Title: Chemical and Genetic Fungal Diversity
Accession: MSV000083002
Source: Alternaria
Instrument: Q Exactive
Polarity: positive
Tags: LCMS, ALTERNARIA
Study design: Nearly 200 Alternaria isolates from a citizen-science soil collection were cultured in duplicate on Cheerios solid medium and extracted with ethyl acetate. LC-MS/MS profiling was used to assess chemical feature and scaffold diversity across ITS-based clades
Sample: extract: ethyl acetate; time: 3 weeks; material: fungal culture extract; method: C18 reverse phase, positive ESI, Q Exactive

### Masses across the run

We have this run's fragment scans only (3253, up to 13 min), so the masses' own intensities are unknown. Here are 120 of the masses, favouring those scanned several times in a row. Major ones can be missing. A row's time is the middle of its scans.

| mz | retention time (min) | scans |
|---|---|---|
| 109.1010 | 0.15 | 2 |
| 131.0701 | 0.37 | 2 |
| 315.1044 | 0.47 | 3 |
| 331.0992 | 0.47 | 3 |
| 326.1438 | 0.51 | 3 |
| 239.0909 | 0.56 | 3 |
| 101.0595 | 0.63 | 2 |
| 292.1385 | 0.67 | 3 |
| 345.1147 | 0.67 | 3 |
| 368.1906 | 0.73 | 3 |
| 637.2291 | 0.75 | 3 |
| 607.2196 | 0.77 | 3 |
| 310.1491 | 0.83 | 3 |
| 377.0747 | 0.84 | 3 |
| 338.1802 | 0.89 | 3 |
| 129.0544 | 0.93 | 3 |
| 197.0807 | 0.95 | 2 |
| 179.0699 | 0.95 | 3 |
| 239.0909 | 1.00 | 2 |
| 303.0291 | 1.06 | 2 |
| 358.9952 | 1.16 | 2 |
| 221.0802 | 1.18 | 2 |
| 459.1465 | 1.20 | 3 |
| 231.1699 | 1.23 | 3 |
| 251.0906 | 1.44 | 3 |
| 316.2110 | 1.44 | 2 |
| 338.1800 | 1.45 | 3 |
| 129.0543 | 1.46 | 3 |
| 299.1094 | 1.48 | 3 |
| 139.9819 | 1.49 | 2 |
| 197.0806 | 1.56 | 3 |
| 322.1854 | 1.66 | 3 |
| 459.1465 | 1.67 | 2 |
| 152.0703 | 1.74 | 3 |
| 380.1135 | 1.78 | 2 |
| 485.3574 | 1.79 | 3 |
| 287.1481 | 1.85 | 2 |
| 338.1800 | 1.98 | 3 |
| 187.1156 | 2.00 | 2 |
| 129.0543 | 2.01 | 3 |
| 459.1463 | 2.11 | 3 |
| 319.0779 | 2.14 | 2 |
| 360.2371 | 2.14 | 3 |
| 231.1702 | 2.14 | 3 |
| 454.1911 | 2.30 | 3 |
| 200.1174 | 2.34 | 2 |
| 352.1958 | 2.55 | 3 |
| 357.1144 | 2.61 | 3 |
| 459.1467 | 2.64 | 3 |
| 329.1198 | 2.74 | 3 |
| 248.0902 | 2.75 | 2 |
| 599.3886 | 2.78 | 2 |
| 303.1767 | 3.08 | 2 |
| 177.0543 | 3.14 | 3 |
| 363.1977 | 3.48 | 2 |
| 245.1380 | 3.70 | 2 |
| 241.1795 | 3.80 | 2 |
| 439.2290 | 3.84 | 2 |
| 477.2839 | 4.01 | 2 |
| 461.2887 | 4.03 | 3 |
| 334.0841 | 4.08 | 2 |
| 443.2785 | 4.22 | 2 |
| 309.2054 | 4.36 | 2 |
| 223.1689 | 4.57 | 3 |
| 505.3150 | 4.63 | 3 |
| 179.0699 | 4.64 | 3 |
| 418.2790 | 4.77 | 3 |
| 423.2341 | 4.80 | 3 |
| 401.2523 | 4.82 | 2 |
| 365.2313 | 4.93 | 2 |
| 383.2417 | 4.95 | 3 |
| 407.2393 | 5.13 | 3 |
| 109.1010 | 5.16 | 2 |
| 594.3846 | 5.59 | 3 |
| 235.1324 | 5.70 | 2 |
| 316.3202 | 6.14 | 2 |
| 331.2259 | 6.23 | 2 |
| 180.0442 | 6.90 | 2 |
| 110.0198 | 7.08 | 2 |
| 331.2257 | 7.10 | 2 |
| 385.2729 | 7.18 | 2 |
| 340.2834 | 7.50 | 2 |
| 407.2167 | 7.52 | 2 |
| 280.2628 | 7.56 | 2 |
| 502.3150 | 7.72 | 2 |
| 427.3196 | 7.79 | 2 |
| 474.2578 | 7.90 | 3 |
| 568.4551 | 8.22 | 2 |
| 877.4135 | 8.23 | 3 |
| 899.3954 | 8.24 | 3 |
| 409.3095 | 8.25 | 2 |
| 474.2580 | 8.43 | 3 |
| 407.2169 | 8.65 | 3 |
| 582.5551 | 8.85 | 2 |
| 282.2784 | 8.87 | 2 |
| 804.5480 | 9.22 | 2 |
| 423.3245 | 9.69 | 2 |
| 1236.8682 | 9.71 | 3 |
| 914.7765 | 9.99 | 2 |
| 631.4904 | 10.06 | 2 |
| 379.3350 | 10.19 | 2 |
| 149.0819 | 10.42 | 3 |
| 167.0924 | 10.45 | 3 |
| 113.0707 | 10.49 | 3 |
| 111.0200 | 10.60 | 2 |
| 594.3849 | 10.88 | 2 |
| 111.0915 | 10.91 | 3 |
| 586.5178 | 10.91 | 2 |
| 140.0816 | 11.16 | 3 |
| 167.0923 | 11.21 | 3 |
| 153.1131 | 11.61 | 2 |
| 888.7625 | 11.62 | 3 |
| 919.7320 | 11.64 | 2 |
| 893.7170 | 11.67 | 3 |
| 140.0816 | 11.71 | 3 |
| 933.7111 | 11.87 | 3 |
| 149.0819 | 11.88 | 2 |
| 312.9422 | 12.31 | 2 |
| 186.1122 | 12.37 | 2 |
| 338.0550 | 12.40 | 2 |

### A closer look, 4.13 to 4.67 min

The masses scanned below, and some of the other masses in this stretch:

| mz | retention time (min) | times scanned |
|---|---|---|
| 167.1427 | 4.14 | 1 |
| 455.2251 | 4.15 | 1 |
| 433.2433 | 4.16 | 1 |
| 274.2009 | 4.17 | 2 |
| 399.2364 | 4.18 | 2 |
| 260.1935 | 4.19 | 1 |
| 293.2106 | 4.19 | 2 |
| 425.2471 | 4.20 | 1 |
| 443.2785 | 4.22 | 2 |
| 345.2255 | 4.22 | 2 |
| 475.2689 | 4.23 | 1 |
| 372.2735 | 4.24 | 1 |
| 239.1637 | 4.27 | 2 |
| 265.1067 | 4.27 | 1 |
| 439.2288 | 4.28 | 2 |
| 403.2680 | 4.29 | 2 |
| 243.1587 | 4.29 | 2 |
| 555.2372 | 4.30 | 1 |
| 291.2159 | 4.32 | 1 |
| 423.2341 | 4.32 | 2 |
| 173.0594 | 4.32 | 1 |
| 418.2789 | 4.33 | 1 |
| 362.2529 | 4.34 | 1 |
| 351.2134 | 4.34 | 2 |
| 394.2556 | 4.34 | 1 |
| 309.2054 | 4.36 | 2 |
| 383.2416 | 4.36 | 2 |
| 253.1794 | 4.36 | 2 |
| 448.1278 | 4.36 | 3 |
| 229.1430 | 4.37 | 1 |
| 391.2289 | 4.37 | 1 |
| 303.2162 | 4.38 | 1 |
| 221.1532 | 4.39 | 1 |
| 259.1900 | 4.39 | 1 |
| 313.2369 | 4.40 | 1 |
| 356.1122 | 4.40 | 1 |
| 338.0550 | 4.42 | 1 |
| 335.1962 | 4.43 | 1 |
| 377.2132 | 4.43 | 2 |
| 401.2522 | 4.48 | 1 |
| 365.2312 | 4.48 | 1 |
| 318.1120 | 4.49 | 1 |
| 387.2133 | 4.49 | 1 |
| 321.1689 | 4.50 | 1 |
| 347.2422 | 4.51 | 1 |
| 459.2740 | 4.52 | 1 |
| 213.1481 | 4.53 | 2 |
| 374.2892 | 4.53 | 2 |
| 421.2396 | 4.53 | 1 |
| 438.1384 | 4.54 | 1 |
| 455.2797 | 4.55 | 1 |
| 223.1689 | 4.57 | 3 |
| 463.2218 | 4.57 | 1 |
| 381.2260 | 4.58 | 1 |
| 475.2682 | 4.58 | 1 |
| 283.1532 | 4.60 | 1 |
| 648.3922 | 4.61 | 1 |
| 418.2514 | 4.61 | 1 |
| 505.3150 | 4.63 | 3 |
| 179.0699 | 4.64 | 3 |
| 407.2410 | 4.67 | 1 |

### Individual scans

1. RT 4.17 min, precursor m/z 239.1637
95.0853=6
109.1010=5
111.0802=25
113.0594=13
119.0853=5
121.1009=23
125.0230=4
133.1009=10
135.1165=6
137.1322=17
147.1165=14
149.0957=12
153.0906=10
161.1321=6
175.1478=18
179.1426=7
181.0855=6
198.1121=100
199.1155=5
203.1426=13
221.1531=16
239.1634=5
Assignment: Best ion formula, uncertain: C14H23O3+.
Fragment ions:
- 95.0853 C7H11+
- 109.1010 C8H13+
- 111.0802 C7H11O+
- 113.0594 C6H9O2+
- 119.0853 C9H11+
- 125.0230 C6H5O3+
- 133.1009 C10H13+
- 135.1165 C10H15+
- 137.1322 C10H17+
- 147.1165 C11H15+
- 149.0957 C10H13O+
- 153.0906 C9H13O2+
- 161.1321 C12H17+
- 175.1478 C13H19+
- 179.1426 C12H19O+
- 181.0855 C10H13O3+
- 203.1426 C14H19O+
- 221.1531 C14H21O2+
- 239.1634 C14H23O3+ (precursor)

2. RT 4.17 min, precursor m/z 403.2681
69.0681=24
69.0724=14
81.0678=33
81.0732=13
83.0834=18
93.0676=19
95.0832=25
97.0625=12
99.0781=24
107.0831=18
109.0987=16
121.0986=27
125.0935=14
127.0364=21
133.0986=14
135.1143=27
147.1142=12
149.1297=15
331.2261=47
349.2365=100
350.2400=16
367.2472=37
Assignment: Losses from the precursor: 2 H2O to 367.2472, 3 H2O to 349.2365.

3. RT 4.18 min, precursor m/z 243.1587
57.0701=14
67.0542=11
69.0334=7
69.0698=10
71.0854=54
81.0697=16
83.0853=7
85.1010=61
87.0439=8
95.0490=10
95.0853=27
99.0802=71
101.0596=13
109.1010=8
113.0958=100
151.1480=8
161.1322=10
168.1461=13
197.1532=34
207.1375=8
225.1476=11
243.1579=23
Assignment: C13H23O4+; most likely C13H22O4 as [M+H]+. No structure assigned.
Fragment ions:
- 57.0701 C4H9+
- 67.0542 C5H7+
- 69.0334 C4H5O+
- 69.0698 C5H9+
- 71.0854 C5H11+
- 81.0697 C6H9+
- 83.0853 C6H11+
- 85.1010 C6H13+
- 87.0439 C4H7O2+
- 95.0490 C6H7O+
- 95.0853 C7H11+
- 99.0802 C6H11O+
- 101.0596 C5H9O2+
- 109.1010 C8H13+
- 113.0958 C7H13O+
- 151.1480 C11H19+
- 161.1322 C12H17+
- 197.1532 C12H21O2+
- 207.1375 C13H19O2+
- 225.1476 C13H21O3+
- 243.1579 C13H23O4+ (precursor)

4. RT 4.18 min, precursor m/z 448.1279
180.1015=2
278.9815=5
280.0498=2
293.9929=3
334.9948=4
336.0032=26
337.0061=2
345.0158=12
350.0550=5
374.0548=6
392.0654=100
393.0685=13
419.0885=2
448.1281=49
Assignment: Reads as metal adduct ion.

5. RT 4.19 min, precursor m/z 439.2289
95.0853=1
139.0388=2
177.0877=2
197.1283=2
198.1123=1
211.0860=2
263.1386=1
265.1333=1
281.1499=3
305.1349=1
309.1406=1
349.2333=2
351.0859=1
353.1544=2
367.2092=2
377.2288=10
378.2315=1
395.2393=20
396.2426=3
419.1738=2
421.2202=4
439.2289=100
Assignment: C21H36NaO8+; most likely C21H36O8 as [M+Na]+. No structure assigned.
Fragment ions:
- 95.0853 C7H11+
- 139.0388 C7H7O3+
- 177.0877 C9H14NaO2+
- 305.1349 C15H22NaO5+
- 349.2333 C19H34NaO4+
- 367.2092 C18H32NaO6+
- 377.2288 C20H34NaO5+
- 395.2393 C20H36NaO6+
- 421.2202 C21H34NaO7+
- 439.2289 C21H36NaO8+ (precursor)

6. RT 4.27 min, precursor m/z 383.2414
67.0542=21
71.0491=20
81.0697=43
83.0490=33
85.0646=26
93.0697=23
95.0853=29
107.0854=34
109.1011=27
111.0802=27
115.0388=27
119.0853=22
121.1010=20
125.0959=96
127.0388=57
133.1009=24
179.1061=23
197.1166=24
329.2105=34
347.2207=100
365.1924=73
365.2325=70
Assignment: C21H35O6+; most likely C21H34O6 as [M+H]+. No structure assigned.
Fragment ions:
- 67.0542 C5H7+
- 71.0491 C4H7O+
- 81.0697 C6H9+
- 83.0490 C5H7O+
- 85.0646 C5H9O+
- 93.0697 C7H9+
- 95.0853 C7H11+
- 107.0854 C8H11+
- 109.1011 C8H13+
- 111.0802 C7H11O+
- 115.0388 C5H7O3+
- 119.0853 C9H11+
- 125.0959 C8H13O+
- 127.0388 C6H7O3+
- 133.1009 C10H13+
- 179.1061 C11H15O2+
- 197.1166 C11H17O3+
- 329.2105 C21H29O3+
- 347.2207 C21H31O4+
- 365.2325 C21H33O5+

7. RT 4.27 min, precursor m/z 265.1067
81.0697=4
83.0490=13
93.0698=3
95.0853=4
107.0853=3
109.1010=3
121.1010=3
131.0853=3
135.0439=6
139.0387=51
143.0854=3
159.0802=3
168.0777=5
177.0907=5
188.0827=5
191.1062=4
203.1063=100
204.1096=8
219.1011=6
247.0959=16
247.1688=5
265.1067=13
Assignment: The ion is C14H17O5+.
Fragment ions:
- 81.0697 C6H9+
- 83.0490 C5H7O+
- 135.0439 C8H7O2+
- 139.0387 C7H7O3+
- 177.0907 C11H13O2+
- 203.1063 C13H15O2+
- 219.1011 C13H15O3+
- 247.0959 C14H15O4+
- 265.1067 C14H17O5+ (precursor)

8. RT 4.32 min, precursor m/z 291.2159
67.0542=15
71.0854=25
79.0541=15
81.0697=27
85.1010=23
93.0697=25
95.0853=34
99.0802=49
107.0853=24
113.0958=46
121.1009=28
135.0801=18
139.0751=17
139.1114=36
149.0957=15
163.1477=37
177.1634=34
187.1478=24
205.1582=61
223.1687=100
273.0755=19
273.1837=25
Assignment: Best ion formula, uncertain: C15H31O5+. Another ion of the same compound would help confirm this.
Fragment ions:
- 67.0542 C5H7+
- 71.0854 C5H11+
- 79.0541 C6H7+
- 81.0697 C6H9+
- 85.1010 C6H13+
- 93.0697 C7H9+
- 95.0853 C7H11+
- 99.0802 C6H11O+
- 107.0853 C8H11+
- 113.0958 C7H13O+
- 135.0801 C9H11O+
- 139.0751 C8H11O2+
- 139.1114 C9H15O+
- 149.0957 C10H13O+
- 163.1477 C12H19+
- 177.1634 C13H21+
- 187.1478 C14H19+
- 205.1582 C14H21O+
- 223.1687 C14H23O2+

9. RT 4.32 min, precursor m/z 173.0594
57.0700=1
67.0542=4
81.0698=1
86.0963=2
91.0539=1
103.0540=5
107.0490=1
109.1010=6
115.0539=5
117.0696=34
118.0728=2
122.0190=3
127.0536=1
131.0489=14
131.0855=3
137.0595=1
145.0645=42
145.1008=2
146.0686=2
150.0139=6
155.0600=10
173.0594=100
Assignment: The ion is C11H9O2+.
Fragment ions:
- 103.0540 C8H7+
- 115.0539 C9H7+
- 117.0696 C9H9+
- 131.0489 C9H7O+
- 145.0645 C10H9O+
- 173.0594 C11H9O2+ (precursor)
Possible structures for C11H8O2 [M+H]+ (probability):
- Menadione, CC1=CC(=O)c2ccccc2C1=O 26%
- 8-methylnaphthalene-1,2-dione, Cc1cccc2c1C(=O)C(=O)C=C2 5%
- 6-methylnaphthalene-1,2-dione, Cc1ccc2c(c1)C=CC(=O)C2=O 3%
- not listed 66%

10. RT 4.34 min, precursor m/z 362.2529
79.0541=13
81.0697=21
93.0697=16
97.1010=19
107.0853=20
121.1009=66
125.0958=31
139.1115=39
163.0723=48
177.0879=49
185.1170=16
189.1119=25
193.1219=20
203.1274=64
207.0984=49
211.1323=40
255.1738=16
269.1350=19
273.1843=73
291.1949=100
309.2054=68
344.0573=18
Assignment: C18H36NO6+; most likely C18H32O6 as [M+NH4]+. No structure assigned.
Fragment ions:
- 79.0541 C6H7+
- 81.0697 C6H9+
- 93.0697 C7H9+
- 97.1010 C7H13+
- 107.0853 C8H11+
- 125.0958 C8H13O+
- 139.1115 C9H15O+
- 185.1170 C10H17O3+
- 189.1119 C9H17O4+
- 193.1219 C12H17O2+
- 203.1274 C10H19O4+
- 273.1843 C18H25O2+
- 291.1949 C18H27O3+
- 309.2054 C18H29O4+
Possible structures for C18H32O6 [M+NH4]+ (probability):
- delta14-10-PhytoF, CCC(O)C=CC1OC(C(O)CCCCCCCC(=O)O)CC1O 15%
- delta14-9-PhytoF, CCC(O)C=CC(O)C1CC(O)C(CCCCCCCC(=O)O)O1 7%
- FA 18:2+4O, CCC(O)C1CC(O)C(C=CC(O)CCCCCCCC(=O)O)O1 4%
- 9-hydroxy-10-oxooctadecanedioic acid, O=C(O)CCCCCCCC(=O)C(O)CCCCCCCC(=O)O 3%
- not listed 71%

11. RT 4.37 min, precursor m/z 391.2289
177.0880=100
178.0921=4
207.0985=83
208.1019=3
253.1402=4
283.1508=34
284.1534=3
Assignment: [M+H]+ of Hexa(methoxymethyl)melamine (C15H30N6O6); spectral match. COCN(COC)c1nc(N(COC)COC)nc(N(COC)COC)n1. (Organic nitrogen compounds / Organonitrogen compounds).
Fragment ions:
- 177.0880 C7H9N6+
- 207.0985 C8H11N6O+

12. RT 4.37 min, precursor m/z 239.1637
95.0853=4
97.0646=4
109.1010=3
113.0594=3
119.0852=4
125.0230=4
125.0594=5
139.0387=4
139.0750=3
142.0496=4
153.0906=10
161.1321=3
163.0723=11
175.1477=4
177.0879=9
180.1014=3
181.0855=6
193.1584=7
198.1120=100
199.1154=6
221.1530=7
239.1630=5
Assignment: Best ion formula, uncertain: C14H23O3+. Much of the strong signal is not assigned to this ion.

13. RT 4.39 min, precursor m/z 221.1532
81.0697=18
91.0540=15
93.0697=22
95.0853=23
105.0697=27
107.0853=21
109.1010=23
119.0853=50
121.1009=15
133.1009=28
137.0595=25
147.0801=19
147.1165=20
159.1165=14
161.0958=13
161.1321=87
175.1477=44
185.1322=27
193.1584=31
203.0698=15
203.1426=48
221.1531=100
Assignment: The ion is C14H21O2+.
Fragment ions:
- 81.0697 C6H9+
- 91.0540 C7H7+
- 93.0697 C7H9+
- 95.0853 C7H11+
- 105.0697 C8H9+
- 107.0853 C8H11+
- 109.1010 C8H13+
- 119.0853 C9H11+
- 133.1009 C10H13+
- 137.0595 C8H9O2+
- 147.0801 C10H11O+
- 147.1165 C11H15+
- 159.1165 C12H15+
- 161.0958 C11H13O+
- 161.1321 C12H17+
- 175.1477 C13H19+
- 185.1322 C14H17+
- 193.1584 C13H21O+
- 203.1426 C14H19O+
- 221.1531 C14H21O2+ (precursor)

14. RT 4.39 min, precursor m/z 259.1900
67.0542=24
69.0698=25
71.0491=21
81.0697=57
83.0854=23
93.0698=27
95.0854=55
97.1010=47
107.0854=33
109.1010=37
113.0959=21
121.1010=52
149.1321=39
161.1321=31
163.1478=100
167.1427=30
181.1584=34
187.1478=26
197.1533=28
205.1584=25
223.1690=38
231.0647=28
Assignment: C14H27O4+; most likely C14H26O4 as [M+H]+. No structure assigned.
Fragment ions:
- 67.0542 C5H7+
- 69.0698 C5H9+
- 71.0491 C4H7O+
- 81.0697 C6H9+
- 83.0854 C6H11+
- 93.0698 C7H9+
- 95.0854 C7H11+
- 97.1010 C7H13+
- 107.0854 C8H11+
- 109.1010 C8H13+
- 113.0959 C7H13O+
- 149.1321 C11H17+
- 161.1321 C12H17+
- 163.1478 C12H19+
- 167.1427 C11H19O+
- 181.1584 C12H21O+
- 187.1478 C14H19+
- 197.1533 C12H21O2+
- 205.1584 C14H21O+
- 223.1690 C14H23O2+

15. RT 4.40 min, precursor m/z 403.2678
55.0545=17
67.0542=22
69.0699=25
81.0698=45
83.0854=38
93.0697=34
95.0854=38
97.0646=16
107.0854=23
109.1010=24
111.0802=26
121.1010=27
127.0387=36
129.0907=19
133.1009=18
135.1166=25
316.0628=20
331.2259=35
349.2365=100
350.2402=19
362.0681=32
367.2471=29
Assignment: Level 3: related to the [M+H]+ ion of 13,14-dihydro Prostaglandin F1-alpha, CCCCCC(O)CCC1C(O)CC(O)C1CCCCCCC(=O)O, with +CO2 (+43.9898 Da). 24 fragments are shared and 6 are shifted. Likely C21H38O7, observed as [M+H]+. The scaffold is a hypothesis.
Fragment ions:
- 67.0542 C5H7+
- 69.0699 C5H9+
- 81.0698 C6H9+
- 83.0854 C6H11+
- 93.0697 C7H9+
- 95.0854 C7H11+
- 107.0854 C8H11+
- 109.1010 C8H13+
- 133.1009 C10H13+
- 135.1166 C10H15+
- 331.2259 C21H31O3+
- 349.2365 C21H33O4+
- 367.2471 C21H35O5+

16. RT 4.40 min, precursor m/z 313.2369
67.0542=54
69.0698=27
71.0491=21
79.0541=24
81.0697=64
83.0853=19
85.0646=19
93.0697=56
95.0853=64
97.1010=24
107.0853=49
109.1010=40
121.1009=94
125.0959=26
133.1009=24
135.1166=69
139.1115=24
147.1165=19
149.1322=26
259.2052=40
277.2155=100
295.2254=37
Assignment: The ion is C18H33O4+.
Fragment ions:
- 67.0542 C5H7+
- 69.0698 C5H9+
- 71.0491 C4H7O+
- 79.0541 C6H7+
- 81.0697 C6H9+
- 83.0853 C6H11+
- 85.0646 C5H9O+
- 93.0697 C7H9+
- 95.0853 C7H11+
- 97.1010 C7H13+
- 107.0853 C8H11+
- 109.1010 C8H13+
- 125.0959 C8H13O+
- 133.1009 C10H13+
- 135.1166 C10H15+
- 139.1115 C9H15O+
- 147.1165 C11H15+
- 149.1322 C11H17+
- 259.2052 C18H27O+
- 277.2155 C18H29O2+
- 295.2254 C18H31O3+

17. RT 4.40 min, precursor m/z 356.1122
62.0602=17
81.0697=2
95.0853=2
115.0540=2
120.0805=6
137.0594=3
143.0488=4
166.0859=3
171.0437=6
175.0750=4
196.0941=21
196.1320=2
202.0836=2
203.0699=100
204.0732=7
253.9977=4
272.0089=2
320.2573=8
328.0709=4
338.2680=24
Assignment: C19H18NO6+; most likely C19H17NO6 as [M+H]+. No structure assigned. Class: Benzene and substituted derivatives.
Fragment ions:
- 62.0602 C2H8NO+
- 120.0805 C8H10N+
- 171.0437 C11H7O2+
- 203.0699 C12H11O3+
Possible structures for C19H17NO6 [M+H]+ (probability):
- COc1cc(C=CC=CC(=O)Nc2ccc(O)cc2C(=O)O)ccc1O 27%
- not listed 73%

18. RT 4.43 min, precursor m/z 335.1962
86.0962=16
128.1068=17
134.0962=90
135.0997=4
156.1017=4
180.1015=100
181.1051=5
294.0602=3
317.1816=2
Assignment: C18H27N2O4+; most likely C18H26N2O4 as [M+H]+. No structure assigned. Class: Carboxylic acids and derivatives.
Fragment ions:
- 86.0962 C5H12N+
- 128.1068 C7H14NO+
- 134.0962 C9H12N+
- 180.1015 C10H14NO2+
Possible structures for C18H26N2O4 [M+H]+ (probability):
- Simplicilliumtide H, CCC(C)C(NC(C)=O)C(=O)N(C)C(Cc1ccccc1)C(=O)O 24%
- CC(=O)NC(CC(C)C)C(=O)N(C)C(Cc1ccccc1)C(=O)O (in silico) 6%
- not listed 70%

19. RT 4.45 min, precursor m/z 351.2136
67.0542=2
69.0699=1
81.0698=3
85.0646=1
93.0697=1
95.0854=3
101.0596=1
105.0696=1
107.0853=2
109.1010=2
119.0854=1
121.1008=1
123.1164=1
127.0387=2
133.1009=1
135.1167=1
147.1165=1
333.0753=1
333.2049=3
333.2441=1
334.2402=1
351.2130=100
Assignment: C18H32NaO5+; most likely C18H32O5 as [M+Na]+. No structure assigned. This scan alone may not settle the call.
Fragment ions:
- 67.0542 C5H7+
- 69.0699 C5H9+
- 81.0698 C6H9+
- 85.0646 C5H9O+
- 93.0697 C7H9+
- 95.0854 C7H11+
- 101.0596 C5H9O2+
- 105.0696 C8H9+
- 107.0853 C8H11+
- 109.1010 C8H13+
- 119.0854 C9H11+
- 123.1164 C9H15+
- 127.0387 C6H7O3+
- 133.1009 C10H13+
- 135.1167 C10H15+
- 147.1165 C11H15+
- 351.2130 C18H32NaO5+ (precursor)

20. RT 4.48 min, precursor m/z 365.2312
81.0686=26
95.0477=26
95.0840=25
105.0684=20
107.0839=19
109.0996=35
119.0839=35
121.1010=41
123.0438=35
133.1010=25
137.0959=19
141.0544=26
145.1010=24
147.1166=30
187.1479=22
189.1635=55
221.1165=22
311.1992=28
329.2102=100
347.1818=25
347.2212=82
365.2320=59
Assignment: The ion is C21H33O5+.
Fragment ions:
- 123.0438 C7H7O2+
- 133.1010 C10H13+
- 137.0959 C9H13O+
- 141.0544 C7H9O3+
- 145.1010 C11H13+
- 147.1166 C11H15+
- 187.1479 C14H19+
- 189.1635 C14H21+
- 221.1165 C13H17O3+
- 311.1992 C21H27O2+
- 329.2102 C21H29O3+
- 347.2212 C21H31O4+
- 365.2320 C21H33O5+ (precursor)

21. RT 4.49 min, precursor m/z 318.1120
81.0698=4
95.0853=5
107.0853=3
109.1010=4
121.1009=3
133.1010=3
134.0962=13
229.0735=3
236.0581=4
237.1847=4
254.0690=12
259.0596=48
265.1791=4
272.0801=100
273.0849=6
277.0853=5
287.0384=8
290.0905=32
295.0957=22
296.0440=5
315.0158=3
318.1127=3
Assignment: Low-mass fragments fit 134.0962 C9H12N+, 95.0853 C7H11+.

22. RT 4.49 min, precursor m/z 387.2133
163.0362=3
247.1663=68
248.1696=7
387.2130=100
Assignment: C21H32NaO5+; most likely C21H32O5 as [M+Na]+. No structure assigned.
Fragment ions:
- 247.1663 C14H24NaO2+
- 387.2130 C21H32NaO5+ (precursor)
Possible structures for C21H32O5 [M+Na]+ (probability):
- Talarolutin B, CC1CC(=O)C2=C(O1)OC1(C)CCC3C(C)(C)C(O)CC(O)C3(C)C1C2 22%
- Tricycloalternarene 6a, CC(CCC(O)C(C)(C)O)C1=CCC2(C)OC3=C(CC12)C(=O)CCC3O 11%
- Tricycloalternarene E, CC(CO)CCCC(C)C1=CCC2(C)OC3=C(CC12O)C(=O)C(O)CC3 11%
- Tricycloalternarene 6b, CC(CCC(O)C(C)(C)O)C1=CCC2(C)OC3=C(CC12)C(=O)C(O)CC3 8%
- not listed 48%

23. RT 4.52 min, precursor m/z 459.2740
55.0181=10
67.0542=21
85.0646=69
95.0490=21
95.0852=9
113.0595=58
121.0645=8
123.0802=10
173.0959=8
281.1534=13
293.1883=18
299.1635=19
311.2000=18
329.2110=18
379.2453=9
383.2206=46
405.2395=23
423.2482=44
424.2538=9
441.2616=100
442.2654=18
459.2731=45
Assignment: C27H39O6+; most likely C27H38O6 as [M+H]+. No structure assigned.
Fragment ions:
- 55.0181 C3H3O+
- 67.0542 C5H7+
- 85.0646 C5H9O+
- 95.0490 C6H7O+
- 95.0852 C7H11+
- 113.0595 C6H9O2+
- 121.0645 C8H9O+
- 123.0802 C8H11O+
- 173.0959 C12H13O+
- 281.1534 C19H21O2+
- 293.1883 C21H25O+
- 299.1635 C19H23O3+
- 311.2000 C21H27O2+
- 329.2110 C21H29O3+
- 383.2206 C24H31O4+
- 441.2616 C27H37O5+
- 459.2731 C27H39O6+ (precursor)

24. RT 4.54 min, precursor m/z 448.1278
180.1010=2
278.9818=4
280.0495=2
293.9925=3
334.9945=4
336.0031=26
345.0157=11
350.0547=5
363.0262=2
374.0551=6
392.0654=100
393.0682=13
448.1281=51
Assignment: Reads as metal adduct ion.

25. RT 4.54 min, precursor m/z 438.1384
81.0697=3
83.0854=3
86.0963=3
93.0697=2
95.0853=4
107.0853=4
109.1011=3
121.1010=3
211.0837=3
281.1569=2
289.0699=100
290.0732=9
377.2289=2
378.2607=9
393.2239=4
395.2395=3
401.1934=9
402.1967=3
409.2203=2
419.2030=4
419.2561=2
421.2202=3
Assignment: C20H24NO10+; most likely C20H20O10 as [M+NH4]+. No structure assigned.
Fragment ions:
- 289.0699 C15H13O6+

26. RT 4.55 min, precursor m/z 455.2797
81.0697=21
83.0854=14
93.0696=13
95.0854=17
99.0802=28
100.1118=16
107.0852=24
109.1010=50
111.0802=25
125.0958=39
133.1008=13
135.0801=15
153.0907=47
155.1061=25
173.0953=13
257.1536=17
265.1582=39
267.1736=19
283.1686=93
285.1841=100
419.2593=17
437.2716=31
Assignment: The ion is C28H39O5+. This scan alone may not settle the call.
Fragment ions:
- 81.0697 C6H9+
- 83.0854 C6H11+
- 93.0696 C7H9+
- 95.0854 C7H11+
- 99.0802 C6H11O+
- 107.0852 C8H11+
- 109.1010 C8H13+
- 111.0802 C7H11O+
- 125.0958 C8H13O+
- 133.1008 C10H13+
- 135.0801 C9H11O+
- 153.0907 C9H13O2+
- 155.1061 C9H15O2+
- 173.0953 C12H13O+
- 257.1536 C17H21O2+
- 265.1582 C19H21O+
- 267.1736 C19H23O+
- 283.1686 C19H23O2+
- 285.1841 C19H25O2+

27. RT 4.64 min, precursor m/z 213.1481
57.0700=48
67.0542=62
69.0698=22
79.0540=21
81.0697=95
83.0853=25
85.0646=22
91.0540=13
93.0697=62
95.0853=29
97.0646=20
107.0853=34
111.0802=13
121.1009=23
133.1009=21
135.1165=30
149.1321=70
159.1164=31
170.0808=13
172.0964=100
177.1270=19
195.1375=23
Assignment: The ion is C12H21O3+.
Fragment ions:
- 57.0700 C4H9+
- 67.0542 C5H7+
- 69.0698 C5H9+
- 79.0540 C6H7+
- 81.0697 C6H9+
- 83.0853 C6H11+
- 85.0646 C5H9O+
- 91.0540 C7H7+
- 93.0697 C7H9+
- 95.0853 C7H11+
- 97.0646 C6H9O+
- 107.0853 C8H11+
- 111.0802 C7H11O+
- 133.1009 C10H13+
- 135.1165 C10H15+
- 149.1321 C11H17+
- 159.1164 C12H15+
- 177.1270 C12H17O+
- 195.1375 C12H19O2+
Possible structures for C12H22O4 [M+H-H2O]+ (probability):
- Dodecanedioic acid, O=C(O)CCCCCCCCCCC(=O)O 13%
- not listed 87%

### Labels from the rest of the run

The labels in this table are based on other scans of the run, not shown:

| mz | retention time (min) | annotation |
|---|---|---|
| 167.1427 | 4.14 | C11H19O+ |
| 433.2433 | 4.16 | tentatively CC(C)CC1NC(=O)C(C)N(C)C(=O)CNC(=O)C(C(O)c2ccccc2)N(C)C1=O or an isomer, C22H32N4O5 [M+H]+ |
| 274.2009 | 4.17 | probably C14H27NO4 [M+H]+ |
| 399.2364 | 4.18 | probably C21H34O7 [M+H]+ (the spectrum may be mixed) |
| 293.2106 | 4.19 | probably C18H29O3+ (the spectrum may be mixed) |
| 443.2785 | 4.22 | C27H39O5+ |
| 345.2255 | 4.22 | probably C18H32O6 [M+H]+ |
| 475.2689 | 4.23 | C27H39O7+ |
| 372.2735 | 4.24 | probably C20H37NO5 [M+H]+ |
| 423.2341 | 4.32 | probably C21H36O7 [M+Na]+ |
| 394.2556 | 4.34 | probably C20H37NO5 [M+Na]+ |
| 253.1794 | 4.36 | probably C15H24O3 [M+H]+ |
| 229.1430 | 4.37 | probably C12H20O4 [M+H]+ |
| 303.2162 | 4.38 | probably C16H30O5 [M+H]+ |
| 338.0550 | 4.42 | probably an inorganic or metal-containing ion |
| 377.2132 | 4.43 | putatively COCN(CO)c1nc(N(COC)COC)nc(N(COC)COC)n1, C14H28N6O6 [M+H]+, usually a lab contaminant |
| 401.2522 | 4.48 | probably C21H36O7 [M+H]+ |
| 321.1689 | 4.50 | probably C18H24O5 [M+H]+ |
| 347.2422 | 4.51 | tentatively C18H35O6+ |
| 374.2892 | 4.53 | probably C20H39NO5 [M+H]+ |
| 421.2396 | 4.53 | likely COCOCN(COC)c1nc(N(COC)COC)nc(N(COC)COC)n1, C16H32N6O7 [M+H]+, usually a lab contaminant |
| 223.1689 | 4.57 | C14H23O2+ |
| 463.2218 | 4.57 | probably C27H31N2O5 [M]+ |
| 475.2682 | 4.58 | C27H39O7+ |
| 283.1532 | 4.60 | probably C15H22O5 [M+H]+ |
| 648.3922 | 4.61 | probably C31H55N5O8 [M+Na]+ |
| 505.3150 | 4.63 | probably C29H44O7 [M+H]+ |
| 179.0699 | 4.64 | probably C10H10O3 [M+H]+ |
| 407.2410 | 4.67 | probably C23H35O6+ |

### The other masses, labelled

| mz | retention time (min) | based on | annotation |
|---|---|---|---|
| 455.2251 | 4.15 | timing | probably [M+Na]+ of the molecule that gives 433.2433 (C22H32N4O5) |
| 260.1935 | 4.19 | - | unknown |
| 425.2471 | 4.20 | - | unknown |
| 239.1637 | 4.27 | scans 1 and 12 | tentatively C14H23O3+ |
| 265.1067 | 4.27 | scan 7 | C14H17O5+ |
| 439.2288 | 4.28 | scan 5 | probably C21H36O8 [M+Na]+ |
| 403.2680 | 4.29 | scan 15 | probably C21H38O7 [M+H]+ |
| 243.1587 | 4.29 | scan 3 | probably C13H22O4 [M+H]+ |
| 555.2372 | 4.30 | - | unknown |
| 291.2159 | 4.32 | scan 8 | tentatively C15H31O5+ |
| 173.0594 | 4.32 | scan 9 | C11H9O2+ |
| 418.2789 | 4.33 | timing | probably [M+NH4]+ of the molecule that gives 423.2341 (C21H36O7) |
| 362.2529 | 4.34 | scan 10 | probably C18H32O6 [M+NH4]+ |
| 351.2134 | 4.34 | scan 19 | probably C18H32O5 [M+Na]+ |
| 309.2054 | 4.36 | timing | probably [M+H-2H2O]+ of the molecule that gives 362.2529 (C18H32O6) |
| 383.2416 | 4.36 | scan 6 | probably C21H34O6 [M+H]+ |
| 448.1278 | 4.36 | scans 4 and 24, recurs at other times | probably a metal adduct ion (perhaps background, or a peak's tail) |
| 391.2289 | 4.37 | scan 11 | putatively Hexa(methoxymethyl)melamine, C15H30N6O6 [M+H]+, usually a lab contaminant |
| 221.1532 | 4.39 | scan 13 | C14H21O2+ |
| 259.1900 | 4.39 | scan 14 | probably C14H26O4 [M+H]+ |
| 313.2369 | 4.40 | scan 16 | C18H33O4+ |
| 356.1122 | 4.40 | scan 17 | probably C19H17NO6 [M+H]+ |
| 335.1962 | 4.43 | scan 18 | probably C18H26N2O4 [M+H]+ |
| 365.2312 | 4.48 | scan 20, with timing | probably [M+H]+ of the molecule that gives 387.2133 (C21H32O5) |
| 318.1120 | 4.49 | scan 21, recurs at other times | unknown (perhaps background, or a peak's tail) |
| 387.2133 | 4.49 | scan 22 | probably C21H32O5 [M+Na]+ |
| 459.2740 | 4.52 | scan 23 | probably C27H38O6 [M+H]+ |
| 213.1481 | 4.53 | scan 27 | C12H21O3+ |
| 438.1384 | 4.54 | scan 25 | probably C20H20O10 [M+NH4]+ |
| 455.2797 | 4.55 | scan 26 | probably C28H39O5+ |
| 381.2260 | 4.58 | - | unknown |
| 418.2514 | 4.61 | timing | probably [M+2Na-H]+ of the molecule that gives 374.2892 (C20H39NO5) |

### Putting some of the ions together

- At 4.16 min, 2 masses probably come from one molecule, tentatively CC(C)CC1NC(=O)C(C)N(C)C(=O)CNC(=O)C(C(O)c2ccccc2)N(C)C1=O or an isomer (C22H32N4O5): 433.2433 [M+H]+ and 455.2251 [M+Na]+.
- At 4.32 min, 2 masses probably come from one molecule, C21H36O7: 423.2341 [M+Na]+ and 418.2789 [M+NH4]+.
- At 4.34 min, 2 masses probably come from one molecule, C18H32O6: 362.2529 [M+NH4]+ and 309.2054 [M+H-2H2O]+.
- At 4.49 min, 2 masses probably come from one molecule, C21H32O5: 387.2133 [M+Na]+ and 365.2312 [M+H]+.
- At 4.53 min, 2 masses probably come from one molecule, C20H39NO5: 374.2892 [M+H]+ and 418.2514 [M+2Na-H]+.